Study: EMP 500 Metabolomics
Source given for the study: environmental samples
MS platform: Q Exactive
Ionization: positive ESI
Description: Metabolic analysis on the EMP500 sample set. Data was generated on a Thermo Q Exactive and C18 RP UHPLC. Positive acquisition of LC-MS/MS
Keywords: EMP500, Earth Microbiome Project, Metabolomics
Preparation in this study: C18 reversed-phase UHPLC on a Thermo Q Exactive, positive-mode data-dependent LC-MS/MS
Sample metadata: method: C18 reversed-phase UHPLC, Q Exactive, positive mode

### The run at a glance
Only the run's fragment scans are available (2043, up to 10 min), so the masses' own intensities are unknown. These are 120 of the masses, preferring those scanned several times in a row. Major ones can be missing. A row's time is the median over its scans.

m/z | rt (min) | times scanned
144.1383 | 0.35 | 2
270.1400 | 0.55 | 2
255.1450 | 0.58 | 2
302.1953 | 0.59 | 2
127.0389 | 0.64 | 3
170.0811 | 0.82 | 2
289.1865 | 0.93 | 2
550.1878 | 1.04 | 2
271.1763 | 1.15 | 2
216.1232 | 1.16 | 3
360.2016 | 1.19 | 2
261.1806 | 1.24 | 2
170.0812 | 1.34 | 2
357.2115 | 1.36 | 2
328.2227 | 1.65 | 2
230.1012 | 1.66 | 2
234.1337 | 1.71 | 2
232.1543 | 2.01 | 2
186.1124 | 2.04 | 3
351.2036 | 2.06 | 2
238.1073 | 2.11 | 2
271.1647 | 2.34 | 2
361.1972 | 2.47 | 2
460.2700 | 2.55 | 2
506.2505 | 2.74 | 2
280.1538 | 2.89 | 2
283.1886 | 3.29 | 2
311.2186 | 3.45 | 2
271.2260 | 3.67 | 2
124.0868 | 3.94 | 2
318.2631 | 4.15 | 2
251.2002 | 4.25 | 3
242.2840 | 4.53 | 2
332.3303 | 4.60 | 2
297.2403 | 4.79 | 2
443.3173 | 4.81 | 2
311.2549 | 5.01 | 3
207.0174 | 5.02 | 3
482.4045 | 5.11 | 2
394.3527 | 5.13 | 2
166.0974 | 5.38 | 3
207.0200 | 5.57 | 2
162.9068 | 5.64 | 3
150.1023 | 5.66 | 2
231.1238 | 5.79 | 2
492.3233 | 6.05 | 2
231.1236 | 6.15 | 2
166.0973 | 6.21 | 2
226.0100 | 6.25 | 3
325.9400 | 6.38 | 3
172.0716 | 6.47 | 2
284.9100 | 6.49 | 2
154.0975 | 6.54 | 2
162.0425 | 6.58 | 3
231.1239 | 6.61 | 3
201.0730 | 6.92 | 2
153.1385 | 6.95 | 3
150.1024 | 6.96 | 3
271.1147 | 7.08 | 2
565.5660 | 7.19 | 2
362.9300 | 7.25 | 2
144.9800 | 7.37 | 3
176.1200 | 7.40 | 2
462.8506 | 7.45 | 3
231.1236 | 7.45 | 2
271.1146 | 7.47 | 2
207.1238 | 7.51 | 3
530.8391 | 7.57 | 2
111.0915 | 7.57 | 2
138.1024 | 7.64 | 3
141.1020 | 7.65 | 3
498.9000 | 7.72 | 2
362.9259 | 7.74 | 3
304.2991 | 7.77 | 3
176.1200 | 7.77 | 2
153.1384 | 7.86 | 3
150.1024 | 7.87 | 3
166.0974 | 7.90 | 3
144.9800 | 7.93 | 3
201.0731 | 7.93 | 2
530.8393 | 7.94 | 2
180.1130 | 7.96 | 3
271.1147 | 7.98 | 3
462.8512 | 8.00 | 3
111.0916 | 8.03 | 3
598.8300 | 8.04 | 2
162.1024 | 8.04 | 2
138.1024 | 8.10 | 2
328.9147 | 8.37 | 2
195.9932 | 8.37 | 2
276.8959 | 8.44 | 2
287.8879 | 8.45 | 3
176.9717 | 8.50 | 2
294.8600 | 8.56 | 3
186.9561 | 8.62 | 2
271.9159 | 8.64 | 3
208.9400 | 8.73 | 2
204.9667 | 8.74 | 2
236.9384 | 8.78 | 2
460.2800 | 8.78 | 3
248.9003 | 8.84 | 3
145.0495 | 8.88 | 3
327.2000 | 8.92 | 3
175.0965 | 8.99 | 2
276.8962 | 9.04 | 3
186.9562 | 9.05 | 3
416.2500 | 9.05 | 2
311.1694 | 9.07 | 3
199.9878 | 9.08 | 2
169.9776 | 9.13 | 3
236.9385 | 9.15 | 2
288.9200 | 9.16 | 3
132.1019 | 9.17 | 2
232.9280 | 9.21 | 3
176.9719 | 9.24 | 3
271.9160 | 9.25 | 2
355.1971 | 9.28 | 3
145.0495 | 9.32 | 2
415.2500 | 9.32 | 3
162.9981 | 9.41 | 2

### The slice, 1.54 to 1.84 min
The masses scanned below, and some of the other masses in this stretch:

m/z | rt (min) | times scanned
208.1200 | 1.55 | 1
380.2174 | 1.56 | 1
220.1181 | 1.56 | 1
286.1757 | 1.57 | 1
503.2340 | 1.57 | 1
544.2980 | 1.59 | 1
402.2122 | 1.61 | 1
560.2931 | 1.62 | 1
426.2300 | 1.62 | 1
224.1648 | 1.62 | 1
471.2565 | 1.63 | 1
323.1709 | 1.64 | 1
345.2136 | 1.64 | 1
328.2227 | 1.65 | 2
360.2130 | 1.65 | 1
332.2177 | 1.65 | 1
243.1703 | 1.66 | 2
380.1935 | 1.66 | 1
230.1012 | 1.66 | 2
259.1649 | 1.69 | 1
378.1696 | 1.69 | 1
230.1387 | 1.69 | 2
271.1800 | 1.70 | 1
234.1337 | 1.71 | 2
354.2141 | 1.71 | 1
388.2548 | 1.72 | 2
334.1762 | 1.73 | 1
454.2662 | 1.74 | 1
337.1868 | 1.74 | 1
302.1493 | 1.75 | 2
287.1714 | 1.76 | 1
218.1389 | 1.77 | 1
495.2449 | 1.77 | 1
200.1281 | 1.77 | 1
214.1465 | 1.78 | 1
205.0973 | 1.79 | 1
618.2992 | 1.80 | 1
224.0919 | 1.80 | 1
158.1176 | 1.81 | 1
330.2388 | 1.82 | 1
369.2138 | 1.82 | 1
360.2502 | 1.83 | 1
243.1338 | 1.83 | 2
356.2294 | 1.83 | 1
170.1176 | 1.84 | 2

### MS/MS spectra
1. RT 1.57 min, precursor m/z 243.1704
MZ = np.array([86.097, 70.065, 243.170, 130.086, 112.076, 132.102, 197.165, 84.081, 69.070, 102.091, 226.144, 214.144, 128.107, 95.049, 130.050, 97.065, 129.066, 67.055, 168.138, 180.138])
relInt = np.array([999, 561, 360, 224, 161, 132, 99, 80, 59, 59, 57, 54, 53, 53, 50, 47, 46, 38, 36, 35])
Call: Likely formula C12H22N2O3 ([M+H]+, ion C12H23N2O3+). Class: Carboxylic acids and derivatives.
Peak formulas, by exact mass:
  m/z 243.170 C12H23N2O3+ (precursor)
  m/z 226.144 C12H20NO3+ (loss of NH3)
  m/z 214.144 C11H20NO3+ (loss of CH3N)
  m/z 197.165 C11H21N2O+ (loss of CH2O2)
  m/z 132.102 C6H14NO2+
  m/z 130.086 C6H12NO2+
  m/z 130.050 C5H8NO3+
  m/z 129.066 C5H9N2O2+
  m/z 128.107 C7H14NO+
  m/z 112.076 C6H10NO+
  m/z 102.091 C5H12NO+
  m/z 97.065 C6H9O+
  m/z 95.049 C6H7O+
  m/z 86.097 C5H12N+
  m/z 84.081 C5H10N+
  m/z 70.065 C4H8N+
  m/z 69.070 C5H9+

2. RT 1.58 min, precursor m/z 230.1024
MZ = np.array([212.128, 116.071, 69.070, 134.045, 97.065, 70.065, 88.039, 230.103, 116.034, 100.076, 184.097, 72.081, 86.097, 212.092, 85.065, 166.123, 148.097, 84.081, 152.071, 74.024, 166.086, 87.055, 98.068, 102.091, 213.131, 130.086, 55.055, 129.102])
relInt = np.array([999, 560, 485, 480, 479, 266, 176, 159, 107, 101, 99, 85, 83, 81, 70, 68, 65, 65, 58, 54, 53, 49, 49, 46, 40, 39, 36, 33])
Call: Likely formula C10H15NO5 ([M+H]+, ion C10H16NO5+). Class: Carboxylic acids and derivatives.
Peak formulas, by exact mass:
  m/z 230.103 C10H16NO5+ (precursor)
  m/z 212.092 C10H14NO4+ (loss of H2O)
  m/z 184.097 C9H14NO3+ (loss of CH2O2)
  m/z 166.086 C9H12NO2+ (loss of CH2O2 + H2O)
  m/z 152.071 C8H10NO2+ (loss of C2H6O3)
  m/z 148.097 C6H14NO3+ (loss of C4H2O2)
  m/z 134.045 C4H8NO4+ (loss of C6H8O)
  m/z 116.071 C5H10NO2+
  m/z 116.034 C4H6NO3+
  m/z 102.091 C5H12NO+
  m/z 100.076 C5H10NO+
  m/z 97.065 C6H9O+
  m/z 88.039 C3H6NO2+
  m/z 86.097 C5H12N+
  m/z 85.065 C5H9O+
  m/z 84.081 C5H10N+
  m/z 74.024 C2H4NO2+
  m/z 72.081 C4H10N+
  m/z 70.065 C4H8N+
  m/z 69.070 C5H9+
Structure candidates for C10H15NO5 [M+H]+, most likely first:
  CCCC=CC(=O)NC(CC(=O)O)C(=O)O (in silico) 0.20
  other 0.80

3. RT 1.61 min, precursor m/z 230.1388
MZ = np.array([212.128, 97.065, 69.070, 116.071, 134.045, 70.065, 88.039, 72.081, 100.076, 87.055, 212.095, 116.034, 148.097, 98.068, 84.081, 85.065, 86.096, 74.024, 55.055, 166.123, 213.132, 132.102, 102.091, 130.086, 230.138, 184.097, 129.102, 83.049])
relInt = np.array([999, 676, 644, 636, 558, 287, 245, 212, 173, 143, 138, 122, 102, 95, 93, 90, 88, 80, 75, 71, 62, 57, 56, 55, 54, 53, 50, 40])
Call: Likely formula C11H19NO4 ([M+H]+, ion C11H20NO4+). Class: Carboxylic acids and derivatives.
Peak formulas, by exact mass:
  m/z 230.138 C11H20NO4+ (precursor)
  m/z 212.128 C11H18NO3+ (loss of H2O)
  m/z 184.097 C9H14NO3+ (loss of C2H6O)
  m/z 166.123 C10H16NO+ (loss of CH2O2 + H2O)
  m/z 148.097 C6H14NO3+ (loss of C5H6O)
  m/z 134.045 C4H8NO4+ (loss of C7H12)
  m/z 132.102 C6H14NO2+ (loss of C5H6O2)
  m/z 130.086 C6H12NO2+
  m/z 116.071 C5H10NO2+
  m/z 116.034 C4H6NO3+
  m/z 102.091 C5H12NO+
  m/z 100.076 C5H10NO+
  m/z 97.065 C6H9O+
  m/z 88.039 C3H6NO2+
  m/z 86.096 C5H12N+
  m/z 85.065 C5H9O+
  m/z 84.081 C5H10N+
  m/z 74.024 C2H4NO2+
  m/z 72.081 C4H10N+
  m/z 70.065 C4H8N+
  m/z 69.070 C5H9+
  m/z 55.055 C4H7+

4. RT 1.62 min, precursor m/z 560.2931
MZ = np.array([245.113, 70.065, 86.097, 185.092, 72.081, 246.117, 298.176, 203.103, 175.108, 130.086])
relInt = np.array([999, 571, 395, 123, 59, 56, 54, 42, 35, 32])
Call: The ion is C24H42N5O10+.
Peak formulas, by exact mass:
  m/z 298.176 C14H24N3O4+
  m/z 245.113 C10H17N2O5+
  m/z 203.103 C8H15N2O4+
  m/z 185.092 C8H13N2O3+
  m/z 86.097 C5H12N+
  m/z 72.081 C4H10N+
  m/z 70.065 C4H8N+

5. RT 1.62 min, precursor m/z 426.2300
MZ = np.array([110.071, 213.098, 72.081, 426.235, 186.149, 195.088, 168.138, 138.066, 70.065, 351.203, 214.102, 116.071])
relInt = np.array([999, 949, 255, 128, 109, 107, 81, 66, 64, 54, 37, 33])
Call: Best ion formula, uncertain: C16H37NNaO10+. This ion alone may not settle the call.
Peak formulas, by exact mass:
  m/z 426.235 C16H37NNaO10+ (precursor)
  m/z 351.203 C16H31O8+
  m/z 213.098 C10H15NO4+•
  m/z 186.149 C10H20NO2+
  m/z 168.138 C10H18NO+
  m/z 72.081 C4H10N+
  m/z 70.065 C4H8N+

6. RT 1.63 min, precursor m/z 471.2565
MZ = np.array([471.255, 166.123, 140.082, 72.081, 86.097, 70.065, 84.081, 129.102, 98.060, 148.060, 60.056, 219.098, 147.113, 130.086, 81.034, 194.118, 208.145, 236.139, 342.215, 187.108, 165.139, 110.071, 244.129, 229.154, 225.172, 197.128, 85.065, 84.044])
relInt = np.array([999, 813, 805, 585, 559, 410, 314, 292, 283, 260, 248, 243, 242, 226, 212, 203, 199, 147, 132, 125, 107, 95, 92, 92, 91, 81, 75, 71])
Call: Precursor loses C5H7NO3 to 342.215. Fragments with one fitting formula: 166.123 C10H16NO+, 165.139 C10H17N2+, 147.113 C6H15N2O2+, 140.082 C6H10N3O+, 130.086 C6H12NO2+, 129.102 C6H13N2O+, 98.060 C5H8NO+, 86.097 C5H12N+, 85.065 C5H9O+, 84.081 C5H10N+, 84.044 C4H6NO+, 81.034 C5H5O+, 72.081 C4H10N+, 70.065 C4H8N+. Commonly read as 86.097 (leucine or isoleucine immonium), 84.081 (lysine or pipecolate immonium), 70.065 (proline immonium), though other structures fit. No formula scored well. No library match.

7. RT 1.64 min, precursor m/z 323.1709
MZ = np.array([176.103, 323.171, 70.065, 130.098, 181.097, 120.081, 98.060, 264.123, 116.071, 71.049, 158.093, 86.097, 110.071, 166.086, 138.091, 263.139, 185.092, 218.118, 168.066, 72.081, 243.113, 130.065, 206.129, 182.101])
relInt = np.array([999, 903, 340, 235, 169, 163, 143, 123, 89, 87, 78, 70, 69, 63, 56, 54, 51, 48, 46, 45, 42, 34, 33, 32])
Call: Likely formula C15H22N4O4 ([M+H]+, ion C15H23N4O4+). Class: Carboxylic acids and derivatives. A better scan would help confirm this.
Peak formulas, by exact mass:
  m/z 323.171 C15H23N4O4+ (precursor)
  m/z 264.123 C14H18NO4+ (loss of CH5N3)
  m/z 263.139 C14H19N2O3+ (loss of CH4N2O)
  m/z 243.113 C14H15N2O2+
  m/z 218.118 C13H16NO2+
  m/z 185.092 C8H13N2O3+
  m/z 181.097 C9H13N2O2+
  m/z 176.103 C6H14N3O3+
  m/z 168.066 C8H10NO3+
  m/z 166.086 C9H12NO2+
  m/z 158.093 C6H12N3O2+
  m/z 138.091 C8H12NO+
  m/z 130.098 C5H12N3O+
  m/z 120.081 C8H10N+
  m/z 116.071 C5H10NO2+
  m/z 110.071 C5H8N3+
  m/z 98.060 C5H8NO+
  m/z 86.097 C5H12N+
  m/z 72.081 C4H10N+
  m/z 71.049 C4H7O+
  m/z 70.065 C4H8N+

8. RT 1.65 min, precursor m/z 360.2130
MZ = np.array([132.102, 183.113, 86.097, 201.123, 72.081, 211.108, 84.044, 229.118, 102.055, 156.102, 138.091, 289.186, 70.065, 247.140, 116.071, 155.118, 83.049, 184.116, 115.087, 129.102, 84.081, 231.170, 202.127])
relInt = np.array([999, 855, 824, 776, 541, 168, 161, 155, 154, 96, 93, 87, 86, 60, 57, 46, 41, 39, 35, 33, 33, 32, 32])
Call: Tentatively Glu-Val-Leu, CC(C)CC(NC(=O)C(NC(=O)C(N)CCC(=O)O)C(C)C)C(=O)O or a related isomer (C16H29N3O6, [M+H]+).
Peak formulas, by exact mass:
  m/z 229.118 C10H17N2O4+
  m/z 211.108 C10H15N2O3+
  m/z 201.123 C9H17N2O3+
  m/z 183.113 C9H15N2O2+
  m/z 156.102 C8H14NO2+
  m/z 155.118 C8H15N2O+
  m/z 138.091 C8H12NO+
  m/z 132.102 C6H14NO2+
  m/z 116.071 C5H10NO2+
  m/z 102.055 C4H8NO2+
  m/z 86.097 C5H12N+
  m/z 84.044 C4H6NO+
  m/z 83.049 C5H7O+
  m/z 72.081 C4H10N+
  m/z 70.065 C4H8N+
Structure candidates for C16H29N3O6 [M+H]+, most likely first:
  Glu-Val-Leu, CC(C)CC(NC(=O)C(NC(=O)C(N)CCC(=O)O)C(C)C)C(=O)O 0.36
  Glu-Val-Ile, CCC(C)C(NC(=O)C(NC(=O)C(N)CCC(=O)O)C(C)C)C(=O)O 0.05
  other 0.59

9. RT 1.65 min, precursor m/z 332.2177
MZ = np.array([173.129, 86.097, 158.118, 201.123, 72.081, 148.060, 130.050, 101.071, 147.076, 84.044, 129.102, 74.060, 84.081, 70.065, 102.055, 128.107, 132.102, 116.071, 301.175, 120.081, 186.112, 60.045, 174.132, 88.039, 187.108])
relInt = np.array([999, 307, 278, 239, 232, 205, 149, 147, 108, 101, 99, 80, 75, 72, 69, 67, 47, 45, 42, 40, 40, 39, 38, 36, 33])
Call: Likely formula C15H29N3O5 ([M+H]+, ion C15H30N3O5+).
Peak formulas, by exact mass:
  m/z 301.175 C14H25N2O5+ (loss of CH5N)
  m/z 201.123 C9H17N2O3+
  m/z 173.129 C8H17N2O2+
  m/z 158.118 C8H16NO2+
  m/z 148.060 C5H10NO4+
  m/z 147.076 C5H11N2O3+
  m/z 132.102 C6H14NO2+
  m/z 130.050 C5H8NO3+
  m/z 129.102 C6H13N2O+
  m/z 128.107 C7H14NO+
  m/z 120.081 C8H10N+
  m/z 116.071 C5H10NO2+
  m/z 102.055 C4H8NO2+
  m/z 101.071 C4H9N2O+
  m/z 86.097 C5H12N+
  m/z 84.081 C5H10N+
  m/z 84.044 C4H6NO+
  m/z 74.060 C3H8NO+
  m/z 72.081 C4H10N+
  m/z 70.065 C4H8N+
Structure candidates for C15H29N3O5 [M+H]+, most likely first:
  Thr-Val-Leu, CC(C)CC(NC(=O)C(NC(=O)C(N)C(C)O)C(C)C)C(=O)O 0.21
  Thr-Val-Ile, CCC(C)C(NC(=O)C(NC(=O)C(N)C(C)O)C(C)C)C(=O)O 0.09
  other 0.70

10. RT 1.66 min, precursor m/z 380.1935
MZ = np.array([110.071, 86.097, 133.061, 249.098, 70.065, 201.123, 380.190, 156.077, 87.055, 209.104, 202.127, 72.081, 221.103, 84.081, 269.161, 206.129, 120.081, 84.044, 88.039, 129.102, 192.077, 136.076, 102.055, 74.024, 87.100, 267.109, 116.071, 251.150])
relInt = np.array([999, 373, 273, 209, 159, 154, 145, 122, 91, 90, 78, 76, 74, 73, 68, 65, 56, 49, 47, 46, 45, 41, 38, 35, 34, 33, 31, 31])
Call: Fragments with one fitting formula: 120.081 C8H10N+, 87.055 C3H7N2O+, 86.097 C5H12N+, 84.081 C5H10N+, 72.081 C4H10N+, 70.065 C4H8N+. Commonly read as 86.097 (leucine or isoleucine immonium), 70.065 (proline immonium), though other structures fit. Candidate ion formulas, none certain: C17H26N5O5+, score 0.20. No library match.

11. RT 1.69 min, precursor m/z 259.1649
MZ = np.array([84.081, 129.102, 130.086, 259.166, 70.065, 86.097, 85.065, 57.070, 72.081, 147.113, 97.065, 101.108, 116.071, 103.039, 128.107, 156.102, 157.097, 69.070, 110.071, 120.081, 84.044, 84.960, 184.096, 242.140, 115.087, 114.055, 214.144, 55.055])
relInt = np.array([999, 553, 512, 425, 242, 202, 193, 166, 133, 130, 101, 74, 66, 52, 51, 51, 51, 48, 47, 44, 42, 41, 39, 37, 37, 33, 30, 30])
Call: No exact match. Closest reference: a known compound, CCCC=CC(=O)NC(CCCCN)C(=O)O ([M+H]+ 243.1703), shifted by +15.9949 (+O). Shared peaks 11, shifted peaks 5. That gives C12H22N2O4 ([M+H]+). The formula is firmer than the structure.
Peak formulas, by exact mass:
  m/z 259.166 C12H23N2O4+ (precursor)
  m/z 242.140 C12H20NO4+ (loss of NH3)
  m/z 147.113 C6H15N2O2+
  m/z 130.086 C6H12NO2+
  m/z 129.102 C6H13N2O+
  m/z 101.108 C5H13N2+
  m/z 97.065 C6H9O+
  m/z 86.097 C5H12N+
  m/z 85.065 C5H9O+
  m/z 84.081 C5H10N+
  m/z 84.044 C4H6NO+
  m/z 72.081 C4H10N+
  m/z 70.065 C4H8N+
  m/z 69.070 C5H9+
  m/z 55.055 C4H7+

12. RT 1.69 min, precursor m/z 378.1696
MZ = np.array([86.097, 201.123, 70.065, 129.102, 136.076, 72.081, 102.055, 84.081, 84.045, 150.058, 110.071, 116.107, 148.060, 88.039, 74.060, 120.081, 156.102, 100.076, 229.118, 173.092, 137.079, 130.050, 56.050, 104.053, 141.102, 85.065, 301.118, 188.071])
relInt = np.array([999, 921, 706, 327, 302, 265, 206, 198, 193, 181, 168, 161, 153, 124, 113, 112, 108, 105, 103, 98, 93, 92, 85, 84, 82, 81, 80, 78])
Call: Likely formula C15H27N3O6S ([M+H]+, ion C15H28N3O6S+).
Peak formulas, by exact mass:
  m/z 229.118 C10H17N2O4+
  m/z 201.123 C9H17N2O3+
  m/z 188.071 C11H10NO2+
  m/z 173.092 C7H13N2O3+
  m/z 156.102 C8H14NO2+
  m/z 150.058 C5H12NO2S+
  m/z 148.060 C5H10NO4+
  m/z 141.102 C7H13N2O+
  m/z 136.076 C8H10NO+
  m/z 130.050 C5H8NO3+
  m/z 129.102 C6H13N2O+
  m/z 120.081 C8H10N+
  m/z 116.107 C6H14NO+
  m/z 110.071 C5H8N3+
  m/z 104.053 C4H10NS+
  m/z 102.055 C4H8NO2+
  m/z 100.076 C5H10NO+
  m/z 88.039 C3H6NO2+
  m/z 86.097 C5H12N+
  m/z 85.065 C5H9O+
  m/z 84.081 C5H10N+
  m/z 84.045 C4H6NO+
  m/z 74.060 C3H8NO+
  m/z 72.081 C4H10N+
  m/z 70.065 C4H8N+
  m/z 56.050 C3H6N+
Structure candidates for C15H27N3O6S [M+H]+, most likely first:
  Ile-Asp-Met, CCC(C)C(N)C(=O)NC(CC(=O)O)C(=O)NC(CCSC)C(=O)O 0.07
  Leu-Asp-Met, CSCCC(NC(=O)C(CC(=O)O)NC(=O)C(N)CC(C)C)C(=O)O 0.04
  other 0.89

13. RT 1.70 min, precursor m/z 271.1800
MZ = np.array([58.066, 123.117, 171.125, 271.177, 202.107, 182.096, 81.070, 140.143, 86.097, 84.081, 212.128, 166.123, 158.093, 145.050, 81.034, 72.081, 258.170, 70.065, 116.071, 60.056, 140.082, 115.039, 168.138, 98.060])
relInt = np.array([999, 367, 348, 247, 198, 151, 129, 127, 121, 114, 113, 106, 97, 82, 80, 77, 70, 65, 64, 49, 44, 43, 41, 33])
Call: Fragments with one fitting formula: 166.123 C10H16NO+, 140.143 C9H18N+, 123.117 C9H15+, 86.097 C5H12N+, 84.081 C5H10N+, 81.070 C6H9+, 81.034 C5H5O+, 72.081 C4H10N+, 70.065 C4H8N+, 58.066 C3H8N+. No formula scored well. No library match.

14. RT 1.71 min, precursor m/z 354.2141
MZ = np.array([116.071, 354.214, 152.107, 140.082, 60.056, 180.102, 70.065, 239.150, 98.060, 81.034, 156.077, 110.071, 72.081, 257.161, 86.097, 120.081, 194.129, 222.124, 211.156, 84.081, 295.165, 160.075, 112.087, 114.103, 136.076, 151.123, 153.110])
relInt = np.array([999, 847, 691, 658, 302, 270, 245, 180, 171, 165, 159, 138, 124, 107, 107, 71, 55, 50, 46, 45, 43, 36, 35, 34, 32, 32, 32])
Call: Fragments with one fitting formula: 152.107 C9H14NO+, 140.082 C6H10N3O+, 120.081 C8H10N+, 116.071 C5H10NO2+, 98.060 C5H8NO+, 86.097 C5H12N+, 81.034 C5H5O+, 72.081 C4H10N+, 70.065 C4H8N+. Commonly read as 70.065 (proline immonium), though other structures fit. Candidate ion formulas, none certain: C16H28N5O4+, score 0.10. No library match.

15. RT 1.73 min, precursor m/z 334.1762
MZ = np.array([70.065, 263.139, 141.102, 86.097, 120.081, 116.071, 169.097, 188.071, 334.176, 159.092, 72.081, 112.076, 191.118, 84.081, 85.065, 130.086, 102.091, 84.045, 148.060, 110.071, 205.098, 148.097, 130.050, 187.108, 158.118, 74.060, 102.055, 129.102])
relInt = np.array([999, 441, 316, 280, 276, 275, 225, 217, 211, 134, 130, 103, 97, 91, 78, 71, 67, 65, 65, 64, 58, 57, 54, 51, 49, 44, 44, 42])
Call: Tentatively Ala-Phe-Pro, CC(N)C(=O)NC(Cc1ccccc1)C(=O)N1CCCC1C(=O)O or a related isomer (C17H23N3O4, [M+H]+).
Peak formulas, by exact mass:
  m/z 334.176 C17H24N3O4+ (precursor)
  m/z 263.139 C14H19N2O3+ (loss of C3H5NO)
  m/z 205.098 C11H13N2O2+
  m/z 191.118 C11H15N2O+
  m/z 188.071 C11H10NO2+
  m/z 187.108 C8H15N2O3+
  m/z 169.097 C8H13N2O2+
  m/z 159.092 C10H11N2+
  m/z 158.118 C8H16NO2+
  m/z 148.097 C6H14NO3+
  m/z 148.060 C5H10NO4+
  m/z 141.102 C7H13N2O+
  m/z 130.086 C6H12NO2+
  m/z 130.050 C5H8NO3+
  m/z 129.102 C6H13N2O+
  m/z 120.081 C8H10N+
  m/z 116.071 C5H10NO2+
  m/z 112.076 C6H10NO+
  m/z 110.071 C5H8N3+
  m/z 102.091 C5H12NO+
  m/z 102.055 C4H8NO2+
  m/z 86.097 C5H12N+
  m/z 85.065 C5H9O+
  m/z 84.081 C5H10N+
  m/z 84.045 C4H6NO+
  m/z 74.060 C3H8NO+
  m/z 72.081 C4H10N+
  m/z 70.065 C4H8N+
Structure candidates for C17H23N3O4 [M+H]+, most likely first:
  Ala-Phe-Pro, CC(N)C(=O)NC(Cc1ccccc1)C(=O)N1CCCC1C(=O)O 0.25
  Ala-Pro-Phe, CC(N)C(=O)N1CCCC1C(=O)NC(Cc1ccccc1)C(=O)O 0.22
  other 0.53

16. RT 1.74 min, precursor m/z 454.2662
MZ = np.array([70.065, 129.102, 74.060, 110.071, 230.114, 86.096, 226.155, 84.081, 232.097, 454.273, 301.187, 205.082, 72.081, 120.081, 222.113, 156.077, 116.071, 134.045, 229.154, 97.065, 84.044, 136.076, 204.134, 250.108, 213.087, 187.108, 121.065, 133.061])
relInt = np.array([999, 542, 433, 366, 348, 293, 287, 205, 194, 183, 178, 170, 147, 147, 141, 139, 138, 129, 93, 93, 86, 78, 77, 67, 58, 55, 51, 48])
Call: Best ion formula, uncertain: C21H36N5O6+.
Peak formulas, by exact mass:
  m/z 301.187 C13H25N4O4+
  m/z 250.108 C13H16NO4+
  m/z 232.097 C13H14NO3+
  m/z 230.114 C9H16N3O4+
  m/z 229.154 C11H21N2O3+
  m/z 226.155 C11H20N3O2+
  m/z 222.113 C12H16NO3+
  m/z 213.087 C9H13N2O4+
  m/z 205.082 C7H13N2O5+
  m/z 204.134 C8H18N3O3+
  m/z 187.108 C8H15N2O3+
  m/z 156.077 C6H10N3O2+
  m/z 136.076 C8H10NO+
  m/z 134.045 C4H8NO4+
  m/z 133.061 C4H9N2O3+
  m/z 129.102 C6H13N2O+
  m/z 121.065 C8H9O+
  m/z 120.081 C8H10N+
  m/z 116.071 C5H10NO2+
  m/z 110.071 C5H8N3+
  m/z 97.065 C6H9O+
  m/z 86.096 C5H12N+
  m/z 84.081 C5H10N+
  m/z 84.044 C4H6NO+
  m/z 74.060 C3H8NO+
  m/z 72.081 C4H10N+
  m/z 70.065 C4H8N+

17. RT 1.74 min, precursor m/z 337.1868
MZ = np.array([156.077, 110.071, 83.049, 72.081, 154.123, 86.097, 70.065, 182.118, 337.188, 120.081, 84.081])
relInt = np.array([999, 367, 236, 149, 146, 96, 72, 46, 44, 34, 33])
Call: Likely formula C16H24N4O4 ([M+H]+, ion C16H25N4O4+). Class: Carboxylic acids and derivatives.
Peak formulas, by exact mass:
  m/z 337.188 C16H25N4O4+ (precursor)
  m/z 182.118 C10H16NO2+
  m/z 156.077 C6H10N3O2+
  m/z 154.123 C9H16NO+
  m/z 110.071 C5H8N3+
  m/z 86.097 C5H12N+
  m/z 83.049 C5H7O+
  m/z 72.081 C4H10N+
  m/z 70.065 C4H8N+

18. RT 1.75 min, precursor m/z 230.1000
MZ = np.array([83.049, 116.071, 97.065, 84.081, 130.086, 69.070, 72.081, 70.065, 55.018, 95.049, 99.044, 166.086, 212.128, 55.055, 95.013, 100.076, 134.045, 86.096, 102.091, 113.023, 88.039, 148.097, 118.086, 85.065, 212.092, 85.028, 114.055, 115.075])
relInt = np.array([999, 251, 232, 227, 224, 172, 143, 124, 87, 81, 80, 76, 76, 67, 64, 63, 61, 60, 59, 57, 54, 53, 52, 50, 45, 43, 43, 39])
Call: Fragments with one fitting formula: 148.097 C6H14NO3+, 130.086 C6H12NO2+, 118.086 C5H12NO2+, 116.071 C5H10NO2+, 102.091 C5H12NO+, 100.076 C5H10NO+, 88.039 C3H6NO2+, 86.096 C5H12N+, 85.065 C5H9O+, 84.081 C5H10N+, 72.081 C4H10N+, 70.065 C4H8N+, 69.070 C5H9+, 55.055 C4H7+. Commonly read as 84.081 (lysine or pipecolate immonium), though other structures fit. Candidate ion formulas, none certain: C8H17NNaO5+, score 0.19. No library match.

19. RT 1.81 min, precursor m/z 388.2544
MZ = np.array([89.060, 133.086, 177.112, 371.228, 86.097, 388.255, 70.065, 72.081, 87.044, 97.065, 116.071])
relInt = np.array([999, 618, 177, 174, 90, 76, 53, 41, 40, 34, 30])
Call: [M+NH4]+ of C16H34O9, probably Octaethylene glycol, OCCOCCOCCOCCOCCOCCOCCOCCO. Class: Organooxygen compounds.
Peak formulas, by exact mass:
  m/z 388.255 C16H38NO9+ (precursor)
  m/z 371.228 C16H35O9+ (loss of NH3)
  m/z 177.112 C8H17O4+ from *CCOCCOCCOCCO
  m/z 133.086 C6H13O3+ from *CCOCCOCCO
  m/z 89.060 C4H9O2+ from *CCOCCO
  m/z 87.044 C4H7O2+
Structure candidates for C16H34O9 [M+NH4]+, most likely first:
  Octaethylene glycol, OCCOCCOCCOCCOCCOCCOCCOCCO 0.89
  other 0.11

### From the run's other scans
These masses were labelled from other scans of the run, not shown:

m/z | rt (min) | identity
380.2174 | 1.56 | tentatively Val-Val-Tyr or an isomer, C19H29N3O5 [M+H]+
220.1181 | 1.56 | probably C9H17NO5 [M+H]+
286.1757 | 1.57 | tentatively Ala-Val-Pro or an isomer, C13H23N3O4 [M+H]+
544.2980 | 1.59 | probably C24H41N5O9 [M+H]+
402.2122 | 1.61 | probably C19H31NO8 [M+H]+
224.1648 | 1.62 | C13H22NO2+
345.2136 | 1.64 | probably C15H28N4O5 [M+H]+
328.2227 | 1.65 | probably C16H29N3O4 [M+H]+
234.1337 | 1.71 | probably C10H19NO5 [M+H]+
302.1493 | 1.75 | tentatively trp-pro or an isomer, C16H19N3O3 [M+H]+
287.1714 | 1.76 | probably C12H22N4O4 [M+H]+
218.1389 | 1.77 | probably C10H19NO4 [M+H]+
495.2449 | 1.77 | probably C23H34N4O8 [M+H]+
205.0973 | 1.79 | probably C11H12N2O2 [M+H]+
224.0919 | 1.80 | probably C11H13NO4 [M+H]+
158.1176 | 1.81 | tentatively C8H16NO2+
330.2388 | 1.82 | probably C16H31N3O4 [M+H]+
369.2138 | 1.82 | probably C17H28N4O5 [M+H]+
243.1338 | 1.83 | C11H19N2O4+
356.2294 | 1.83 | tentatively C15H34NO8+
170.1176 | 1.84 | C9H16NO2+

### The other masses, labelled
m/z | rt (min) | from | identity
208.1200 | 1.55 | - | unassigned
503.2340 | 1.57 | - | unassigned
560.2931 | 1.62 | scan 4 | C24H42N5O10+
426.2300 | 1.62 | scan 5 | tentatively C16H37NNaO10+
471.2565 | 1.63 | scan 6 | unassigned
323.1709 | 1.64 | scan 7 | probably C15H22N4O4 [M+H]+
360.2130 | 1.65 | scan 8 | tentatively Glu-Val-Leu or an isomer, C16H29N3O6 [M+H]+
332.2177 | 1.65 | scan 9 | probably C15H29N3O5 [M+H]+
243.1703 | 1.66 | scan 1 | probably C12H22N2O3 [M+H]+
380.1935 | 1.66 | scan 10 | unassigned
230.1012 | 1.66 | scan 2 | probably C10H15NO5 [M+H]+
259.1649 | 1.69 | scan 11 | probably C12H22N2O4 [M+H]+
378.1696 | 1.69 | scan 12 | probably C15H27N3O6S [M+H]+
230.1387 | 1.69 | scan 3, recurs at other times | probably C11H19NO4 [M+H]+ (perhaps background, or a peak's tail)
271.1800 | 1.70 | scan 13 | unassigned
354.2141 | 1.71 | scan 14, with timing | probably [M+NH4]+ of the molecule that gives 337.1868 (C16H24N4O4)
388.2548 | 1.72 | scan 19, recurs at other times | likely Octaethylene glycol, C16H34O9 [M+NH4]+, usually a lab contaminant (perhaps background, or a peak's tail)
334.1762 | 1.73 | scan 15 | tentatively Ala-Phe-Pro or an isomer, C17H23N3O4 [M+H]+
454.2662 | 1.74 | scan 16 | tentatively C21H36N5O6+
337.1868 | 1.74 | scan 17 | probably C16H24N4O4 [M+H]+
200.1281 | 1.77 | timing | probably [M+H-H2O]+ of the molecule that gives 218.1389 (C10H19NO4)
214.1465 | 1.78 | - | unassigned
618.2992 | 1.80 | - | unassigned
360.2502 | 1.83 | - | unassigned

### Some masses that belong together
- At 1.74 min, 2 masses probably come from one molecule, C16H24N4O4: 337.1868 [M+H]+ and 354.2141 [M+NH4]+.
- At 1.77 min, 2 masses probably come from one molecule, C10H19NO4: 218.1389 [M+H]+ and 200.1281 [M+H-H2O]+.